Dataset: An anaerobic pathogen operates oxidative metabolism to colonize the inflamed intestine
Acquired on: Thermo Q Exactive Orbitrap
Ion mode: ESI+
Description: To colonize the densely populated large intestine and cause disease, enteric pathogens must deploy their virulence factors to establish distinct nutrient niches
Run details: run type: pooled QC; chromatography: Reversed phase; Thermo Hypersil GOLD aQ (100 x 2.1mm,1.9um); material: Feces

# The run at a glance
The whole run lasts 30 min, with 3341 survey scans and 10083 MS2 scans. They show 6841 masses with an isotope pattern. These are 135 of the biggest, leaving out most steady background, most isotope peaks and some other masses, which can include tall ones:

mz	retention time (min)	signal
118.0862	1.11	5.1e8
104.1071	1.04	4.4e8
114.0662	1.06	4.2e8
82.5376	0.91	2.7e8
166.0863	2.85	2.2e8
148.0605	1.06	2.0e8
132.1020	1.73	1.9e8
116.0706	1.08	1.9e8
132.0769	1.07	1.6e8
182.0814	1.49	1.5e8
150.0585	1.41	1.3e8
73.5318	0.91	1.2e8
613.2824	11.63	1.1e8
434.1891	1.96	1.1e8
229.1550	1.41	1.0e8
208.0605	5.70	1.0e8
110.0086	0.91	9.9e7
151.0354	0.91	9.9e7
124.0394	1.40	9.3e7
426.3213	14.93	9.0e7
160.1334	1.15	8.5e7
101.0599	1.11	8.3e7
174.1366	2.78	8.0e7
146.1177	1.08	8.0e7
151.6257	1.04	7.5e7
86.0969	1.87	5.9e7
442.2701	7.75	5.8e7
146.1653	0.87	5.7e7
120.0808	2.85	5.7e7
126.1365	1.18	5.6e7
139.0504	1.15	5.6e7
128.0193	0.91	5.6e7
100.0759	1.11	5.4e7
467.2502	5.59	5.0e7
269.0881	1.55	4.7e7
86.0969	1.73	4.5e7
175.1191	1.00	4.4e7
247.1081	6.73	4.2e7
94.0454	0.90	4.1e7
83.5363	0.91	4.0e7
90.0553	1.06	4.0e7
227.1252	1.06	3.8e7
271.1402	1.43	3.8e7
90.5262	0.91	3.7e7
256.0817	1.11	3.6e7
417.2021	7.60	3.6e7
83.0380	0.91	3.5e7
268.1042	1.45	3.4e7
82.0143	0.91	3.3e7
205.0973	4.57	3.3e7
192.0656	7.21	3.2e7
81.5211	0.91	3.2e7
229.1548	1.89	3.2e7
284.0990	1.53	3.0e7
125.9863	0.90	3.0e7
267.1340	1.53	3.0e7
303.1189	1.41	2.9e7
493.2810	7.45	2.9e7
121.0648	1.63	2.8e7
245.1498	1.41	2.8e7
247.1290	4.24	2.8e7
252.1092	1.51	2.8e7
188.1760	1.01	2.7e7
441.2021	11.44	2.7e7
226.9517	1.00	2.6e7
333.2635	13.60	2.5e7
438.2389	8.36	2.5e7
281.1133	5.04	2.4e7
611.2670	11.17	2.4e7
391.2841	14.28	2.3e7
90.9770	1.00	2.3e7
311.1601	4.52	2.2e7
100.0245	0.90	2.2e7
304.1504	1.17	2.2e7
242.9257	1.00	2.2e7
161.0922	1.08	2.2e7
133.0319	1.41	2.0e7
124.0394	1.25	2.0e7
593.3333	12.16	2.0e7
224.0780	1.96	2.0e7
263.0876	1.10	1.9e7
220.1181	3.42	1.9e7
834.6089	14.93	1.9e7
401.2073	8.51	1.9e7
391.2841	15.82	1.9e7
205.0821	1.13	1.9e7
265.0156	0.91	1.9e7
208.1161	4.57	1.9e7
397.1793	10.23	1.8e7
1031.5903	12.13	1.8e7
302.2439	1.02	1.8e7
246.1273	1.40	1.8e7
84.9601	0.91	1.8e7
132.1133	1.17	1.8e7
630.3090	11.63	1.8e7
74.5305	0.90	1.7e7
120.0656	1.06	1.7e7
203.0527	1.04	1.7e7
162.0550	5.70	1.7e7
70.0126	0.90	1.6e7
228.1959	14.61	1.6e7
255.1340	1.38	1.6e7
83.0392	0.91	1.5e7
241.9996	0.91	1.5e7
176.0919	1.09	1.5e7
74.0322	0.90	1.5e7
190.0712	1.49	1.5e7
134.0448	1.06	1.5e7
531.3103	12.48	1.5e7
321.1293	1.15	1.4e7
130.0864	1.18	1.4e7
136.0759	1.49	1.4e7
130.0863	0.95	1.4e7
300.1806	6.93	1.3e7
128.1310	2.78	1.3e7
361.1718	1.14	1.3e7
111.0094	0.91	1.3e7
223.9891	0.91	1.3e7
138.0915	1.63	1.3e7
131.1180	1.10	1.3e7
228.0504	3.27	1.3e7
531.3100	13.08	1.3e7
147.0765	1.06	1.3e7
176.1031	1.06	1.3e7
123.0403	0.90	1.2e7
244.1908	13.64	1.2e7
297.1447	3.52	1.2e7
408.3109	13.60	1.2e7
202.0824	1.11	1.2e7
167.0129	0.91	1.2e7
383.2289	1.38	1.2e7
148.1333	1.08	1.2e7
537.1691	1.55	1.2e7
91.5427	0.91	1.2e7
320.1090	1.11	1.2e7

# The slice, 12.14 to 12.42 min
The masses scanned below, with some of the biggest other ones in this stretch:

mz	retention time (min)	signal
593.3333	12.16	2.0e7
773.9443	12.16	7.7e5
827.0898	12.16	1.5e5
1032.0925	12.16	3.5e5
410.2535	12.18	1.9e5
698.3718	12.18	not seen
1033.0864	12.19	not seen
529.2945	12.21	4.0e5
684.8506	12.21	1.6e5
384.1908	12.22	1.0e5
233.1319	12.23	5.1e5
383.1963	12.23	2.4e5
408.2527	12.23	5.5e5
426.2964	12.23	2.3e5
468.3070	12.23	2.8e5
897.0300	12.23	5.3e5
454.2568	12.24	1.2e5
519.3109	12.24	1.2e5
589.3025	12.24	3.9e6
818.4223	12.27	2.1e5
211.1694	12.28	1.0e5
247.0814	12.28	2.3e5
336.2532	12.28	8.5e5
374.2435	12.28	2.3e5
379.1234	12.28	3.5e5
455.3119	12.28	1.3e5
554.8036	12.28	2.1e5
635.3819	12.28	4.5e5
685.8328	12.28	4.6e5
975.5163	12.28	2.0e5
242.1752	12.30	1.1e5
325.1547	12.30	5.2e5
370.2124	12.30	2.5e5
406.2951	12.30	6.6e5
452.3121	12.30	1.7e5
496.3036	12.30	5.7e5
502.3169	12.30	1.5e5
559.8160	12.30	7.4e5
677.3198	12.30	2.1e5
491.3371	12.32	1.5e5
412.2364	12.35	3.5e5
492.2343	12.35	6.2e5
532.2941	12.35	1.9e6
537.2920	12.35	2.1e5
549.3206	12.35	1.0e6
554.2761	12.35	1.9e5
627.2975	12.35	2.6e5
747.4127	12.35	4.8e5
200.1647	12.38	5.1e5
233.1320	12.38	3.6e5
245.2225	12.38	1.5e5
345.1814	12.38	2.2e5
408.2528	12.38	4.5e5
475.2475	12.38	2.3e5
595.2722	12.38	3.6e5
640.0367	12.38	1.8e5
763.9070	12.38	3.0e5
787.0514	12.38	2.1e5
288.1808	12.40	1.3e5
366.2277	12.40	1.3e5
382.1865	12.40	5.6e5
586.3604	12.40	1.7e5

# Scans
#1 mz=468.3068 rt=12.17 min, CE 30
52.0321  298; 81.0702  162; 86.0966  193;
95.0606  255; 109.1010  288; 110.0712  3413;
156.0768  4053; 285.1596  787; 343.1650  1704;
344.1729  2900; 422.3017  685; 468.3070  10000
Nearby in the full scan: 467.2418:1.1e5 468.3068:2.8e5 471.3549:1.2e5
Ion formula probably C24H42N3O6+. This scan alone may not settle the call.
Peak assignments:
- 81.0702 C6H9+
- 86.0966 C5H12N+
- 95.0606 C5H7N2+
- 109.1010 C8H13+
- 110.0712 C5H8N3+
- 156.0768 C6H10N3O2+
- 422.3017 C23H40N3O4+
- 468.3070 precursor

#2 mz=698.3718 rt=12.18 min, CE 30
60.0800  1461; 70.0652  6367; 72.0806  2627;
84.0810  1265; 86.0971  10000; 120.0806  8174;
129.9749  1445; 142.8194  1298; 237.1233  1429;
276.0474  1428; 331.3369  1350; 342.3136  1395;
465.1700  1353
Fragments with one fitting formula: 120.0806 C8H10N+, 84.0810 C5H10N+, 72.0806 C4H10N+, 70.0652 C4H8N+.

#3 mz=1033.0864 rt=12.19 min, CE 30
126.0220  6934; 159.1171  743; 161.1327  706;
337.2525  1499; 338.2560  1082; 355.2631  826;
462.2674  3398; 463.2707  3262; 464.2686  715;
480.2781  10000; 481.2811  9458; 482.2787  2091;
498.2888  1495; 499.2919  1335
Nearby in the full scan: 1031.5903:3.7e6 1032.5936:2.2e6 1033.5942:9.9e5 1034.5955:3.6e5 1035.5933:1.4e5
Fragments with one fitting formula: 161.1327 C12H17+, 159.1171 C12H15+.

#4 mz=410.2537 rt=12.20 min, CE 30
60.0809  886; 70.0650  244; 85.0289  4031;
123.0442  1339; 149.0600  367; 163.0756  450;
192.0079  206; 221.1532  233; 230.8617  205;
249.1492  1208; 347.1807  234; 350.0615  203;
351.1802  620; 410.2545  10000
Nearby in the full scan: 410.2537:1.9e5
[M+H]+ of CAR 15:4;O2, C22H35NO6 (rule-based lipid annotation).
Peak assignments:
- 60.0809 C3H10N+
- 70.0650 C4H8N+
- 85.0289 C4H5O2+
- 123.0442 C7H7O2+
- 149.0600 C9H9O2+
- 163.0756 C10H11O2+
- 221.1532 C14H21O2+
- 249.1492 C15H21O3+
- 351.1802 C19H27O6+
- 410.2545 precursor

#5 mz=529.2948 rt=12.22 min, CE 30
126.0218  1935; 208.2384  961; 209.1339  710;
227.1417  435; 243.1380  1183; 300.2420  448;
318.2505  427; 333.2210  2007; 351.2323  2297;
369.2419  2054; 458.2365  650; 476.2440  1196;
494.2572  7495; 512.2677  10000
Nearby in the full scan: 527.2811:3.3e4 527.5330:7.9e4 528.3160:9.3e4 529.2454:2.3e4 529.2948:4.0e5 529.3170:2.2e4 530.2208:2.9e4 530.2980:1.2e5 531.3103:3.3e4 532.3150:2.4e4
C26H45N2O7S+; most likely C26H41NO7S as [M+NH4]+. No structure assigned.
Peak assignments:
- 126.0218 C2H8NO3S+
- 243.1380 C16H19O2+
- 458.2365 C26H36NO4S+
- 494.2572 C26H40NO6S+
- 512.2677 C26H42NO7S+

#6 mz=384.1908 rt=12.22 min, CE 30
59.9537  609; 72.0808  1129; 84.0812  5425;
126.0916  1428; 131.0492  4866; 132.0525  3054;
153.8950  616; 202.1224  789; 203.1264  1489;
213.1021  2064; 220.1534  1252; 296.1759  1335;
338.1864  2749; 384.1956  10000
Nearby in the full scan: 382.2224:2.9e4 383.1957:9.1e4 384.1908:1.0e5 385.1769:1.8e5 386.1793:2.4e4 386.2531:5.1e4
Losses from the precursor: CH2O2 to 338.1864. Fragments with one fitting formula: 126.0916 C7H12NO+, 84.0812 C5H10N+, 72.0808 C4H10N+.

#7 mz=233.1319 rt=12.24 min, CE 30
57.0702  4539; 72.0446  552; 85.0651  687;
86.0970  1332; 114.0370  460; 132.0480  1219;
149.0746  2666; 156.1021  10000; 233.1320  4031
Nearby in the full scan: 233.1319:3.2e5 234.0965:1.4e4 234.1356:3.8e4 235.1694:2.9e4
C10H21N2O2S+; most likely C10H20N2O2S as [M+H]+. No structure assigned. Likely class: Carboxylic acids and derivatives.
Ranked candidates for C10H20N2O2S [M+H]+:
- CCC(C)C(=O)NCCC(=O)NCCS (in silico), p=0.15
- something else, p=0.85
Peak assignments:
- 57.0702 C4H9+
- 72.0446 C3H6NO+
- 85.0651 C5H9O+
- 86.0970 C5H12N+
- 114.0370 C5H8NS+
- 132.0480 C5H10NOS+
- 149.0746 C5H13N2OS+
- 156.1021 C8H14NO2+
- 233.1320 precursor

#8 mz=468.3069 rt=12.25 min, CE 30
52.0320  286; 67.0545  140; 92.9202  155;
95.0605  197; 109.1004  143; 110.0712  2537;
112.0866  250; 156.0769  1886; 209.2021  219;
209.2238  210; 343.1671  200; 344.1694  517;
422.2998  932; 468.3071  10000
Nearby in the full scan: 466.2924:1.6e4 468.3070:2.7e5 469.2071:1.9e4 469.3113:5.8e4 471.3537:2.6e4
C24H42N3O6+; most likely C24H41N3O6 as [M+H]+. No structure assigned.
Peak assignments:
- 67.0545 C5H7+
- 95.0605 C5H7N2+
- 109.1004 C8H13+
- 110.0712 C5H8N3+
- 112.0866 C5H10N3+
- 156.0769 C6H10N3O2+
- 209.2021 C13H25N2+
- 468.3071 precursor

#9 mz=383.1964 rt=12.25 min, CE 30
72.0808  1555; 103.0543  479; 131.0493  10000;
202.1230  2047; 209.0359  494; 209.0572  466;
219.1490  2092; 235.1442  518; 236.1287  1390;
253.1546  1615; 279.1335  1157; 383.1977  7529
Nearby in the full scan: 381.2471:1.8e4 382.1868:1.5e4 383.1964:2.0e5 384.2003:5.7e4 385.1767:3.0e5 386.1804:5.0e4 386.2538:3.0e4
C22H27N2O4+; most likely C22H26N2O4 as [M+H]+. No structure assigned.
Ranked candidates for C22H26N2O4 [M+H]+:
- O=C(C=Cc1ccccc1)NCCCCNC(=O)CCc1ccc(O)c(O)c1 (in silico), p=0.19
- something else, p=0.81
Peak assignments:
- 72.0808 C4H10N+
- 103.0543 C8H7+
- 131.0493 C9H7O+
- 202.1230 C13H16NO+
- 219.1490 C13H19N2O+
- 235.1442 C13H19N2O2+
- 236.1287 C13H18NO3+
- 253.1546 C13H21N2O3+
- 279.1335 C14H19N2O4+
- 383.1977 precursor

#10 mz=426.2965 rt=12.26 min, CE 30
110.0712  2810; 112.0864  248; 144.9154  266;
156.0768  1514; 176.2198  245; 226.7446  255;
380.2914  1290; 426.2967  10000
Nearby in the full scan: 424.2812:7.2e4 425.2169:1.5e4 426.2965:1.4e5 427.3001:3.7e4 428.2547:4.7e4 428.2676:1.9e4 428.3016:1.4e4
C22H40N3O5+; most likely C22H39N3O5 as [M+H]+. No structure assigned.
Ranked candidates for C22H39N3O5 [M+H]+:
- O=C(CCCCCCCCC(O)CCCCCCO)NC(Cc1cnc[nH]1)C(=O)O (in silico), p=0.11
- O=C(CC(O)CCCCCCCCCCCCCO)NC(Cc1c[nH]cn1)C(=O)O (in silico), p=0.06
- something else, p=0.83
Peak assignments:
- 110.0712 C5H8N3+
- 112.0864 C5H10N3+
- 156.0768 C6H10N3O2+
- 380.2914 C21H38N3O3+
- 426.2967 precursor

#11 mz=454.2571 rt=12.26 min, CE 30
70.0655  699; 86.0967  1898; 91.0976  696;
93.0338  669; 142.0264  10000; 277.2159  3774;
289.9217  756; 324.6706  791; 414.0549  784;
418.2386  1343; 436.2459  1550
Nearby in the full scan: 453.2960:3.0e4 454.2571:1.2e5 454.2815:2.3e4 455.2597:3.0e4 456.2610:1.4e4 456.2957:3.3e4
Formula C20H40NO8P ([M+H]+), rings plus double bonds: 2. No structure assigned.
Peak assignments:
- 70.0655 C4H8N+
- 86.0967 C5H12N+
- 93.0338 C6H5O+
- 142.0264 C2H9NO4P+
- 277.2159 C18H29O2+
- 436.2459 C20H39NO7P+

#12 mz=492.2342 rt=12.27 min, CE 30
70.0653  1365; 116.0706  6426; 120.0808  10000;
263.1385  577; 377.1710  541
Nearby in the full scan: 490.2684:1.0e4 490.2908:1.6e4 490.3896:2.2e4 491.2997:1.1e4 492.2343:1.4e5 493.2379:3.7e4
C24H34N3O8+; most likely C24H33N3O8 as [M+H]+. No structure assigned. Likely class: Carboxylic acids and derivatives.
Peak assignments:
- 70.0653 C4H8N+
- 116.0706 C5H10NO2+
- 120.0808 C8H10N+
- 263.1385 C14H19N2O3+
- 377.1710 C19H25N2O6+

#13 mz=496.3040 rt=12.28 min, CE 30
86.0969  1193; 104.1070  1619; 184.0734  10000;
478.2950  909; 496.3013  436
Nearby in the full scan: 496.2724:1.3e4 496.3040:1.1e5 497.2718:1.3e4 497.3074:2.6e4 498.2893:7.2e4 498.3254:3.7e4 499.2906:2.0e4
[M+H]+ of PC 15:0, C23H46NO8P.
Peak assignments:
- 86.0969 C5H12N+
- 104.1070 C5H14NO+
- 184.0734 C5H15NO4P+
- 496.3013 precursor

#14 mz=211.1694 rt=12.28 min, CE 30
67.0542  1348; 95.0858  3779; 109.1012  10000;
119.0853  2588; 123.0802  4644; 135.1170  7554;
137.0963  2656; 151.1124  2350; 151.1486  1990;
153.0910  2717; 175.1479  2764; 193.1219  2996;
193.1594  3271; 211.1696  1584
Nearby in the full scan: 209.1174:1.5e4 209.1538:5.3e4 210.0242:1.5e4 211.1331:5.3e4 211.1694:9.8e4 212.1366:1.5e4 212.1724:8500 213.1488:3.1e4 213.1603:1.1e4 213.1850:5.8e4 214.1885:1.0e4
C13H23O2+; most likely C13H22O2 as [M+H]+. No structure assigned.
Peak assignments:
- 67.0542 C5H7+
- 95.0858 C7H11+
- 109.1012 C8H13+
- 123.0802 C8H11O+
- 135.1170 C10H15+
- 137.0963 C9H13O+
- 151.1124 C10H15O+
- 151.1486 C11H19+
- 153.0910 C9H13O2+
- 175.1479 C13H19+
- 193.1594 C13H21O+
- 211.1696 precursor

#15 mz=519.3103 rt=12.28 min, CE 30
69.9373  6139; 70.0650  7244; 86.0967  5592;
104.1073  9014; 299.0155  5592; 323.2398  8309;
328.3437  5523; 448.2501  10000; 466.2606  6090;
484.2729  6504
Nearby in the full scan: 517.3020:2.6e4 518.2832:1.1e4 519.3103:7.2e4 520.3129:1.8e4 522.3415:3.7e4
Likely CC(CC(=O)NCCS(=O)(=O)O)C1CCC2C3C(O)CC4CC(O)CCC4(C)C3CC(O)C12C or a close isomer (C25H43NO7S, [M+NH4]+).
Ranked candidates for C25H43NO7S [M+NH4]+:
- CC(CC(=O)NCCS(=O)(=O)O)C1CCC2C3C(O)CC4CC(O)CCC4(C)C3CC(O)C12C, p=0.31
- CC12CCC(O)CC1CC(O)C1C2CC(O)C2(C)C(CCCC(=O)NCCS(=O)(=O)O)CCC12, p=0.12
- something else, p=0.57
Peak assignments:
- 70.0650 C4H8N+
- 86.0967 C5H12N+
- 104.1073 C5H14NO+
- 323.2398 C20H35OS+
- 484.2729 C25H42NO6S+

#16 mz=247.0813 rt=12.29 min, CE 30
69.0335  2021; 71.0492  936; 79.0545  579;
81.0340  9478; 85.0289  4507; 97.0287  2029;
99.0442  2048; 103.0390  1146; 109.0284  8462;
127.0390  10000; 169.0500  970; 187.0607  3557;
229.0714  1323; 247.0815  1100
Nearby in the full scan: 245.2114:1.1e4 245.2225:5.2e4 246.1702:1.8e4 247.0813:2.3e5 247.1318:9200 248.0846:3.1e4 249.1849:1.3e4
The ion is C10H15O7+.
Peak assignments:
- 69.0335 C4H5O+
- 71.0492 C4H7O+
- 79.0545 C6H7+
- 81.0340 C5H5O+
- 85.0289 C4H5O2+
- 97.0287 C5H5O2+
- 99.0442 C5H7O2+
- 103.0390 C4H7O3+
- 109.0284 C6H5O2+
- 127.0390 C6H7O3+
- 169.0500 C8H9O4+
- 187.0607 C8H11O5+
- 229.0714 C10H13O6+
- 247.0815 precursor

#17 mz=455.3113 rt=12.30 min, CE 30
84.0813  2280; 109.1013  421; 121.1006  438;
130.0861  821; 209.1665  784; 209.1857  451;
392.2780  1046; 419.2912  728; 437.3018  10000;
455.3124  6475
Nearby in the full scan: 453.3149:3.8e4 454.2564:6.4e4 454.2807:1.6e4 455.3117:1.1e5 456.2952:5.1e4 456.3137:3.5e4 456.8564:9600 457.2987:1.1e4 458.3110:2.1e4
The ion is C24H43N2O6+.
Peak assignments:
- 84.0813 C5H10N+
- 109.1013 C8H13+
- 121.1006 C9H13+
- 130.0861 C6H12NO2+
- 419.2912 C24H39N2O4+
- 437.3018 C24H41N2O5+
- 455.3124 precursor

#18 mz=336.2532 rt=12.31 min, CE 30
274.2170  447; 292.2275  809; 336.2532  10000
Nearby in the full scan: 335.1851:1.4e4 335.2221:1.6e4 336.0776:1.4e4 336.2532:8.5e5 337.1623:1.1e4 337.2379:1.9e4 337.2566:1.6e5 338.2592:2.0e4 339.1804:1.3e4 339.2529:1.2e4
The ion is C20H34NO3+.
Peak assignments:
- 274.2170 C18H28NO+
- 292.2275 C18H30NO2+
- 336.2532 precursor

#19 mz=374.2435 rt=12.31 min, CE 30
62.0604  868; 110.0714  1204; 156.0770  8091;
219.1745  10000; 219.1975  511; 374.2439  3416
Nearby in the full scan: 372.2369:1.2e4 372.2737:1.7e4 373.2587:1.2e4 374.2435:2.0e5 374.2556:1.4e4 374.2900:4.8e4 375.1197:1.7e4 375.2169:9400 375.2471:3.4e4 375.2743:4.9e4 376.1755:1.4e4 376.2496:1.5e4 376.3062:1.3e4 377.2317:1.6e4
C21H32N3O3+; most likely C21H31N3O3 as [M+H]+. No structure assigned.
Ranked candidates for C21H31N3O3 [M+H]+:
- CC(C)(C)c1cc(CNC(Cc2cnc[nH]2)C(=O)O)cc(C(C)(C)C)c1O (in silico), p=0.20
- something else, p=0.80
Peak assignments:
- 62.0604 C2H8NO+
- 110.0714 C5H8N3+
- 156.0770 C6H10N3O2+
- 219.1745 C15H23O+
- 374.2439 precursor

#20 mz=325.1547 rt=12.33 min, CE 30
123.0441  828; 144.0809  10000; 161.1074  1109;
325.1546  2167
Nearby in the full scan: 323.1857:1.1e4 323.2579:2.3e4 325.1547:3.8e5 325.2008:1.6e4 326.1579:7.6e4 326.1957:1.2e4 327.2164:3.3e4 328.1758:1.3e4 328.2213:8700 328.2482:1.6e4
The ion is C19H21N2O3+.
Peak assignments:
- 123.0441 C7H7O2+
- 144.0809 C10H10N+
- 161.1074 C10H13N2+
- 325.1546 precursor

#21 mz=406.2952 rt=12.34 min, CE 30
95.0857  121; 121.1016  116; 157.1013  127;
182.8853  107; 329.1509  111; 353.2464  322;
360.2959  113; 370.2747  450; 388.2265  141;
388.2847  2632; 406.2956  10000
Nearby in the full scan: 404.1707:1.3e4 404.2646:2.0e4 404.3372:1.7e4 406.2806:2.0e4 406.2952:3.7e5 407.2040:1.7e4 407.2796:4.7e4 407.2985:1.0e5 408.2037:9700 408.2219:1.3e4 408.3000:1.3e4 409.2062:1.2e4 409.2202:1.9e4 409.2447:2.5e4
C24H40NO4+; most likely C24H39NO4 as [M+H]+. No structure assigned.
Ranked candidates for C24H39NO4 [M+H]+:
- CC(CCC(=O)O)C1CCC2C3NC(=O)CC4CC(O)CCC4(C)C3CCC12C, p=0.14
- CC(CCC(=O)O)C1CCC2C3C(=NO)CC4CC(O)CCC4(C)C3CCC12C, p=0.10
- CC(CCC(=O)O)C1CCC2C3CCC4CC(O)CCC4(C)C3CC(=O)NC12C, p=0.04
- something else, p=0.72
Peak assignments:
- 95.0857 C7H11+
- 121.1016 C9H13+
- 157.1013 C12H13+
- 370.2747 C24H36NO2+
- 388.2847 C24H38NO3+
- 406.2956 precursor

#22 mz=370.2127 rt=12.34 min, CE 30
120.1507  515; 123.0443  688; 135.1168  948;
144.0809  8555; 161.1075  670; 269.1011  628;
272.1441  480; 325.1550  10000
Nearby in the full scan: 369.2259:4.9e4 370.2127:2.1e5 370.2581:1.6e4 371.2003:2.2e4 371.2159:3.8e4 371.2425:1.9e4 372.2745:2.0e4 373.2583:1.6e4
C21H28N3O3+; most likely C21H24N2O3 as [M+NH4]+. No structure assigned.
Ranked candidates for C21H24N2O3 [M+NH4]+:
- O=C(CCCCc1ccc(O)c(O)c1)NCCc1c[nH]c2ccccc12 (in silico), p=0.15
- something else, p=0.85
Peak assignments:
- 123.0443 C7H7O2+
- 135.1168 C10H15+
- 144.0809 C10H10N+
- 161.1075 C10H13N2+
- 272.1441 C20H18N+
- 325.1550 C19H21N2O3+

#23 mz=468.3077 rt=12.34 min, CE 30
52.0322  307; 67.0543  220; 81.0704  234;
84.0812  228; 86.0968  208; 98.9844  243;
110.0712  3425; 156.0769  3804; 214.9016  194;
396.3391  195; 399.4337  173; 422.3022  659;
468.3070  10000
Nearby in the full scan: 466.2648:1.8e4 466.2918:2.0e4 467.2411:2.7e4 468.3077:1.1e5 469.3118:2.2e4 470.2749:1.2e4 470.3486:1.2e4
C24H42N3O6+; most likely C24H41N3O6 as [M+H]+. No structure assigned.
Peak assignments:
- 67.0543 C5H7+
- 81.0704 C6H9+
- 84.0812 C5H10N+
- 86.0968 C5H12N+
- 110.0712 C5H8N3+
- 156.0769 C6H10N3O2+
- 422.3022 C23H40N3O4+
- 468.3070 precursor

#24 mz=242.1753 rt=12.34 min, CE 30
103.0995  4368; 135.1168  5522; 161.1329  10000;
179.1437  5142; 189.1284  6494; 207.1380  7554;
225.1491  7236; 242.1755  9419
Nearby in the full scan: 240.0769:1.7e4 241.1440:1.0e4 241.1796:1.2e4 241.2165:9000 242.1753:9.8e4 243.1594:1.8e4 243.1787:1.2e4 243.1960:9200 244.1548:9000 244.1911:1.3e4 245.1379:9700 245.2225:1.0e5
The ion is C13H24NO3+.
Peak assignments:
- 135.1168 C10H15+
- 161.1329 C12H17+
- 179.1437 C12H19O+
- 189.1284 C13H17O+
- 207.1380 C13H19O2+
- 225.1491 C13H21O3+
- 242.1755 precursor

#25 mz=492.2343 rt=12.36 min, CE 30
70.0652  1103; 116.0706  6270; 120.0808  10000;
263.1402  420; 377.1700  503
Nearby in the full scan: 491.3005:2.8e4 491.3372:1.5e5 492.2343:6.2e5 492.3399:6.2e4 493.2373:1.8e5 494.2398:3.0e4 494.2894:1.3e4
C24H34N3O8+; most likely C24H33N3O8 as [M+H]+. No structure assigned.
Peak assignments:
- 70.0652 C4H8N+
- 116.0706 C5H10NO2+
- 120.0808 C8H10N+
- 263.1402 C14H19N2O3+
- 377.1700 C19H25N2O6+

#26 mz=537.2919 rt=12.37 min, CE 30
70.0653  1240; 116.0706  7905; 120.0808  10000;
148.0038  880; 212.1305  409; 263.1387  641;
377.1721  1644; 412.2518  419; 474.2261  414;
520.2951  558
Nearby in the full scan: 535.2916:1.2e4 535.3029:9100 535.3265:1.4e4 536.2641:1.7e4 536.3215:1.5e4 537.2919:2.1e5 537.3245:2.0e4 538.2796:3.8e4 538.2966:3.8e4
Fragments with one fitting formula: 120.0808 C8H10N+, 116.0706 C5H10NO2+, 70.0653 C4H8N+.

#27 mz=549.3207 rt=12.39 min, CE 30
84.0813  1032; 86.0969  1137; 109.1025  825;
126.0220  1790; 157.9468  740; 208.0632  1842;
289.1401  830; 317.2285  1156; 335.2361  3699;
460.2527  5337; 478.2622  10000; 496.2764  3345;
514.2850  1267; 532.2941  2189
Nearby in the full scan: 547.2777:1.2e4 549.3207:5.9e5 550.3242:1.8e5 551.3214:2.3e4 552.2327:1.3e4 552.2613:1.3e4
C26H49N2O8S+; most likely C26H45NO8S as [M+NH4]+. No structure assigned.
Ranked candidates for C26H45NO8S [M+NH4]+:
- CC(CCC(=O)NCCS(=O)(=O)O)C1CCC2C3C(O)CC4C(O)C(O)CCC4(C)C3CC(O)C12C, p=0.06
- CC(CCC(=O)NCCS(=O)(=O)O)C1CCC2(O)C3C(O)CC4CC(O)CC(O)C4(C)C3CCC12C, p=0.04
- something else, p=0.90
Peak assignments:
- 84.0813 C5H10N+
- 86.0969 C5H12N+
- 126.0220 C2H8NO3S+
- 289.1401 C12H21N2O6+
- 335.2361 C16H35N2O3S+
- 460.2527 C26H38NO4S+
- 478.2622 C26H40NO5S+
- 514.2850 C26H44NO7S+
- 532.2941 C26H46NO8S+

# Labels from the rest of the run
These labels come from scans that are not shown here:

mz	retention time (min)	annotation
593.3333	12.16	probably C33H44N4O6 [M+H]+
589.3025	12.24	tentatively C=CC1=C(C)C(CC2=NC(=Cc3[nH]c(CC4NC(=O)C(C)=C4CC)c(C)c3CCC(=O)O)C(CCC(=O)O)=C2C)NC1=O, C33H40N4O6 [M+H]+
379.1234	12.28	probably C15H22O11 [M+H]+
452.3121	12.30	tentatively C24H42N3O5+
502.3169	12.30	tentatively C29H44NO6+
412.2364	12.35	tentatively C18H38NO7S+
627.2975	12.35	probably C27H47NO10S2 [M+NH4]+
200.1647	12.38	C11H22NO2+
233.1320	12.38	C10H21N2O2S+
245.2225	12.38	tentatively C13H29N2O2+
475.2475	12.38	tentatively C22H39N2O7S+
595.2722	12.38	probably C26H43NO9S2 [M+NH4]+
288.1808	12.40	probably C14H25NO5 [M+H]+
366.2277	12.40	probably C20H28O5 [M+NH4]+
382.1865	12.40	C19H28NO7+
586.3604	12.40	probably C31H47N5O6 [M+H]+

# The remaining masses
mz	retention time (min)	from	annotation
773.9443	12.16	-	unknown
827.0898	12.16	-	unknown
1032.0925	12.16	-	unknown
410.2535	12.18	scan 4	CAR 15:4;O2, C22H35NO6 [M+H]+
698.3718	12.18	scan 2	unknown
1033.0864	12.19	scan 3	unknown
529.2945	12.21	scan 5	probably C26H41NO7S [M+NH4]+
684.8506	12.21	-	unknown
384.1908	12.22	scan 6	unknown
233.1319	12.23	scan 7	probably C10H20N2O2S [M+H]+
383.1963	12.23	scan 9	probably C22H26N2O4 [M+H]+
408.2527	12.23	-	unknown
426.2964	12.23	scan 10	probably C22H39N3O5 [M+H]+
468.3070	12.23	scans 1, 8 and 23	probably C24H41N3O6 [M+H]+
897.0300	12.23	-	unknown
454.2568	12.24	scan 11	probably C20H40NO8P [M+H]+
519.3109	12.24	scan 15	likely CC(CC(=O)NCCS(=O)(=O)O)C1CCC2C3C(O)CC4CC(O)CCC4(C)C3CC(O)C12C or an isomer, C25H43NO7S [M+NH4]+
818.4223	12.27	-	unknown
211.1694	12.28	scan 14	probably C13H22O2 [M+H]+
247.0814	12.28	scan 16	C10H15O7+
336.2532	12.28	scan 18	C20H34NO3+
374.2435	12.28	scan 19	probably C21H31N3O3 [M+H]+
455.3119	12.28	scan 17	C24H43N2O6+
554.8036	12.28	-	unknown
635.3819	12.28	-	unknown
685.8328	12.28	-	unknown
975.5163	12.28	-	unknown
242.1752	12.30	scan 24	C13H24NO3+
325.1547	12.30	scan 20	C19H21N2O3+
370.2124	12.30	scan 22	probably C21H24N2O3 [M+NH4]+
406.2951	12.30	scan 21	probably C24H39NO4 [M+H]+
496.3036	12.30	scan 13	PC 15:0, C23H46NO8P [M+H]+
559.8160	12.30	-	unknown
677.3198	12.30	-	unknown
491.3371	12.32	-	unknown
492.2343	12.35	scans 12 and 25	probably C24H33N3O8 [M+H]+
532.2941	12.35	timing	probably [M+H]+ of the molecule that gives 549.3206 (C26H45NO8S)
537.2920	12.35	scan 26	unknown
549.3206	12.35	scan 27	probably C26H45NO8S [M+NH4]+
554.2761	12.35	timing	probably [M+Na]+ of the molecule that gives 549.3206 (C26H45NO8S)
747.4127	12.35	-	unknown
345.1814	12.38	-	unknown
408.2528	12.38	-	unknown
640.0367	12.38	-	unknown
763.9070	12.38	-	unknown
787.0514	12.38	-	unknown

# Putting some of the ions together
- At 12.35 min, 3 masses probably come from one molecule, C26H45NO8S: 549.3206 [M+NH4]+, 532.2941 [M+H]+ and 554.2761 [M+Na]+.